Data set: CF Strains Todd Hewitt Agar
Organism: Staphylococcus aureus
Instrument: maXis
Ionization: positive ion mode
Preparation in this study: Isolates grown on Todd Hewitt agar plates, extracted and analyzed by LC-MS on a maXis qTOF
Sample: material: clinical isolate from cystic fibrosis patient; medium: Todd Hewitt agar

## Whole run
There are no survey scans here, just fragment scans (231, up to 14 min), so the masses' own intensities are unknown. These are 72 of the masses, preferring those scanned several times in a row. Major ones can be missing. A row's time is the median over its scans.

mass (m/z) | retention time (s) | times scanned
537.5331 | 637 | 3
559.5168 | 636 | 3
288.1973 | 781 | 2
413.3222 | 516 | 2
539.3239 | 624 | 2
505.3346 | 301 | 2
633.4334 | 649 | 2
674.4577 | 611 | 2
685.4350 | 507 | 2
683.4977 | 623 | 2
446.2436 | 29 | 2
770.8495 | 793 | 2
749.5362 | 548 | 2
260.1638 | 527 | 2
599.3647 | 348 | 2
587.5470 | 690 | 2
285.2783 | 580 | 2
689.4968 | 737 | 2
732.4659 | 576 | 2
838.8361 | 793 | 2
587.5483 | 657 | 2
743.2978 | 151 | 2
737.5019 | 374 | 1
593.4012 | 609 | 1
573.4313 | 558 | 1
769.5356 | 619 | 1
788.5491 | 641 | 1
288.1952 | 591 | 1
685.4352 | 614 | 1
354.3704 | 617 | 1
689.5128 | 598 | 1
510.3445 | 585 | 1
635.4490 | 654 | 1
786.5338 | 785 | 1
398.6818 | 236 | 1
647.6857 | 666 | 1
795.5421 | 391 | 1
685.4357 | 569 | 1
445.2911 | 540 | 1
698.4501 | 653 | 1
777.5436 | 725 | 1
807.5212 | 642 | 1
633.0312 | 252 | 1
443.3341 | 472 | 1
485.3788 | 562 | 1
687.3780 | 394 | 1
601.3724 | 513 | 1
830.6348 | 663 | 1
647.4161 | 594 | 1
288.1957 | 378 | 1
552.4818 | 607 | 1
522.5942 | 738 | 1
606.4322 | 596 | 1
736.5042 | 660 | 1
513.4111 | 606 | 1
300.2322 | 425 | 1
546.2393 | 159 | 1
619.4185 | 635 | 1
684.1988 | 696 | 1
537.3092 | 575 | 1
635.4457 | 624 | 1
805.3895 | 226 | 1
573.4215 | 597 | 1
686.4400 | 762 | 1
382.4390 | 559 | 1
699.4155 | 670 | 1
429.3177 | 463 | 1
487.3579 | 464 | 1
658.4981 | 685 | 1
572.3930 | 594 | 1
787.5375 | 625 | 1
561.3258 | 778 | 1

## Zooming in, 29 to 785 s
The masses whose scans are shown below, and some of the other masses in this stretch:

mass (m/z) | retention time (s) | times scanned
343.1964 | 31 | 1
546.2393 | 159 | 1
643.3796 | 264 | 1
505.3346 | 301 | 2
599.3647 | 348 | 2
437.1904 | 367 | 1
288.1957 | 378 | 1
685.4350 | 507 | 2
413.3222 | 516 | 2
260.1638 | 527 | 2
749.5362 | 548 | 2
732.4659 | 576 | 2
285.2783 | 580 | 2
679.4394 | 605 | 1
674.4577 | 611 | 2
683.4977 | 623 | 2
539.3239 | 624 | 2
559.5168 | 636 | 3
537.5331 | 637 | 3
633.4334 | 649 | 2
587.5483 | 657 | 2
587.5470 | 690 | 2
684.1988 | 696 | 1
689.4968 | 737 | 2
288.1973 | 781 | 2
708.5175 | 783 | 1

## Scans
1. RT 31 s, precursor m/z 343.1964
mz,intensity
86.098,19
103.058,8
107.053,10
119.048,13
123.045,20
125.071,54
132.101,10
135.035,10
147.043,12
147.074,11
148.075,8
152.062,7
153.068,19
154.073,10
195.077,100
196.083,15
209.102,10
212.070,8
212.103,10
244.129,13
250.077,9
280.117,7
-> Best ion formula, uncertain: C15H27N4O5+. This scan alone may not settle the call. Confidence 0.50.
Structure candidates for C15H26N4O5 [M+H]+, most likely first:
Val-Pro-Gln, CC(C)C(N)C(=O)N1CCCC1C(=O)NC(CCC(N)=O)C(=O)O: 0.24
something else: 0.76
Peak assignments:
119.048 = C8H7O+
123.045 = C7H7O2+
125.071 = C6H9N2O+
132.101 = C6H14NO2+
147.043 = C9H7O2+
148.075 = C9H10NO+ (loss of C6H17N3O4)
195.077 = C9H11N2O3+ (loss of C6H16N2O2)
209.102 = C9H13N4O2+ (loss of C6H14O3)
212.103 = C9H14N3O3+ (loss of C6H13NO2)
244.129 = C10H18N3O4+ (loss of C5H9NO)

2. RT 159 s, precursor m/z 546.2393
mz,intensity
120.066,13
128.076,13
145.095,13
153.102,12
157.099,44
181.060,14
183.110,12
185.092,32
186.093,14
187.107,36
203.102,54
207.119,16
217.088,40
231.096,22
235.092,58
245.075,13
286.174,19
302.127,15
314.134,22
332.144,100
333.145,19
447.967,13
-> Ion C22H36N5O11+, likely [M+H]+ of C22H35N5O11; structure open. This scan alone may not settle the call. Confidence 0.79.
Structure candidates for C22H35N5O11 [M+H]+, most likely first:
CC(C)C(NC(=O)C(N)CC(=O)O)C(=O)N1CCCC1C(=O)NC(CO)C(=O)NC(CCC(=O)O)C(=O)O (in silico): 0.15
something else: 0.85
Peak assignments:
120.066 = C4H10NO3+
153.102 = C8H13N2O+
181.060 = C8H9N2O3+
183.110 = C4H15N4O4+
185.092 = C8H13N2O3+
187.107 = C8H15N2O3+
203.102 = C8H15N2O4+
231.096 = C9H15N2O5+
235.092 = C8H15N2O6+
245.075 = C9H13N2O6+
286.174 = C13H24N3O4+
302.127 = C7H20N5O8+
314.134 = C13H20N3O6+
332.144 = C13H22N3O7+

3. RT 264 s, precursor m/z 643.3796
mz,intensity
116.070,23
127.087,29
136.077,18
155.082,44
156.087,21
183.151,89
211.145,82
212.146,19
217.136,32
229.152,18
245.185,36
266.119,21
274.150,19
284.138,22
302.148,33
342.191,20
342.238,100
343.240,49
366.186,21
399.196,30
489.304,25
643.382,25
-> Best ion formula, uncertain: C33H51N6O7+. Confidence 0.81.
Structure candidates for C33H50N6O7 [M+H]+, most likely first:
CCC(C)C(NC(=O)C(NC(=O)C1CCCN1C(=O)C(Cc1ccccc1)NC(=O)C1CCCN1C(=O)CN)C(C)CC)C(=O)O: 0.10
CCC(C)C(NC(=O)C1CCCN1C(=O)C(Cc1ccccc1)NC(=O)C1CCCN1C(=O)CN)C(=O)NC(CC(C)C)C(=O)O: 0.10
something else: 0.80
Peak assignments:
116.070 = C5H10NO2+
127.087 = C6H11N2O+
155.082 = C7H11N2O2+
211.145 = C11H19N2O2+
245.185 = C12H25N2O3+
266.119 = C17H16NO2+
274.150 = C10H20N5O4+
284.138 = C16H18N3O2+
302.148 = C16H20N3O3+
342.238 = C17H32N3O4+
399.196 = C16H27N6O6+
643.382 = C33H51N6O7+ (precursor)

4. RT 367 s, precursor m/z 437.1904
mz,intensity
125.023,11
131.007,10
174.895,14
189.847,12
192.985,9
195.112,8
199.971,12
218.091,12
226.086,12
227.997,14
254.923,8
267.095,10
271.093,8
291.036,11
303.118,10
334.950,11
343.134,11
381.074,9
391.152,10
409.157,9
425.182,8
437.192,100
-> Best ion formula, uncertain: C24H30NaO6+. Another ion of the same compound would help confirm this.

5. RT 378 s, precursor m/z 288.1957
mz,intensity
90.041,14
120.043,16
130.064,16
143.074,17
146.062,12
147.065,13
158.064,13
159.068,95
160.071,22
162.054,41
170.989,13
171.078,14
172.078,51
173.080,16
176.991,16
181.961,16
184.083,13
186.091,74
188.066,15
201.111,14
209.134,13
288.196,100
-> Composition C18H26NO2+; not identified further.

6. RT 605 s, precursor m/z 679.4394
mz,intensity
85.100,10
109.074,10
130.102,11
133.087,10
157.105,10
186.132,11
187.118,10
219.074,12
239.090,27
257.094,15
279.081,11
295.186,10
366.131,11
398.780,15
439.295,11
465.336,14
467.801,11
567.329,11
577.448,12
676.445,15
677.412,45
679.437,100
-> By mass alone: 85.100 C6H13+. Formula: undetermined. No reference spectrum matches.

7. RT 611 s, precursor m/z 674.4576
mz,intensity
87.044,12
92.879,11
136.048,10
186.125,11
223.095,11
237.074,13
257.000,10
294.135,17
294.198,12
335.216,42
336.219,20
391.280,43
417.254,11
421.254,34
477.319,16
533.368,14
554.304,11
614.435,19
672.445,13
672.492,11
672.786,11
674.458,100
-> Mass differences fit C2H4O2 to 614.435. By mass alone: 87.044 C4H7O2+. Formula: undetermined. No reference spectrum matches.

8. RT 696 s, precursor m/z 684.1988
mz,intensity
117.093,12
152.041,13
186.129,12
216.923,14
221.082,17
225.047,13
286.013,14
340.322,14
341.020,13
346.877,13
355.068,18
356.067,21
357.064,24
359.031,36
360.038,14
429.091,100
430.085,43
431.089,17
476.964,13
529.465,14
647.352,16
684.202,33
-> Reads as siloxane background ion. This scan alone may not settle the call. Confidence 0.93.

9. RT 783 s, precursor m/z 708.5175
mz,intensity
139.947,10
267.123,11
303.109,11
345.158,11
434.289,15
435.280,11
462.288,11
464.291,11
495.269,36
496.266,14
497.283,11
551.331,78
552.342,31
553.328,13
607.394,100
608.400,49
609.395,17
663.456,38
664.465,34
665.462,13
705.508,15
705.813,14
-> Mass differences fit C2H7N to 663.456. Tentative formulas, best first: C37H75NO9P+, score 0.43. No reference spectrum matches.

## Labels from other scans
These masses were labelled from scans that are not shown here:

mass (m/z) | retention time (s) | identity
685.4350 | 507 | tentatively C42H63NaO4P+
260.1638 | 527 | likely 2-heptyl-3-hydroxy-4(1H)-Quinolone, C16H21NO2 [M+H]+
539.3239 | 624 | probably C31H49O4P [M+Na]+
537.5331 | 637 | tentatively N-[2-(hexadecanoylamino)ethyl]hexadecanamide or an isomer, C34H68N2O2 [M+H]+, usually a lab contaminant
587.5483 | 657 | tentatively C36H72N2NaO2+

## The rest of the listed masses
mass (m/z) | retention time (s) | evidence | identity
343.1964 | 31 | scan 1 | tentatively C15H27N4O5+
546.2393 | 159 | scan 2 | probably C22H35N5O11 [M+H]+
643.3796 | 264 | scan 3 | tentatively C33H51N6O7+
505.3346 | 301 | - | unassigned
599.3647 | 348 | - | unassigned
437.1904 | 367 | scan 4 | tentatively C24H30NaO6+
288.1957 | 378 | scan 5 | probably C18H26NO2+
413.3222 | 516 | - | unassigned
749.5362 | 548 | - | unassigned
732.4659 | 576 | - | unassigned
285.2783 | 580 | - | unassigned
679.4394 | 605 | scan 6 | unassigned
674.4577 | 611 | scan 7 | unassigned
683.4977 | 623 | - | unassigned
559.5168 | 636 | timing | probably [M+Na]+ of the molecule that gives 537.5331 (tentatively N-[2-(hexadecanoylamino)ethyl]hexadecanamide or an isomer), usually a lab contaminant
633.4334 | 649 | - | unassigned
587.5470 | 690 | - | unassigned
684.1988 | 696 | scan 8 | probably a siloxane background ion
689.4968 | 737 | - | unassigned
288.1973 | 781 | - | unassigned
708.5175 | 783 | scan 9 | unassigned

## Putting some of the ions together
- At 637 s, 2 masses probably come from one molecule, tentatively N-[2-(hexadecanoylamino)ethyl]hexadecanamide or an isomer (C34H68N2O2), usually a lab contaminant: 537.5331 [M+H]+ and 559.5168 [M+Na]+.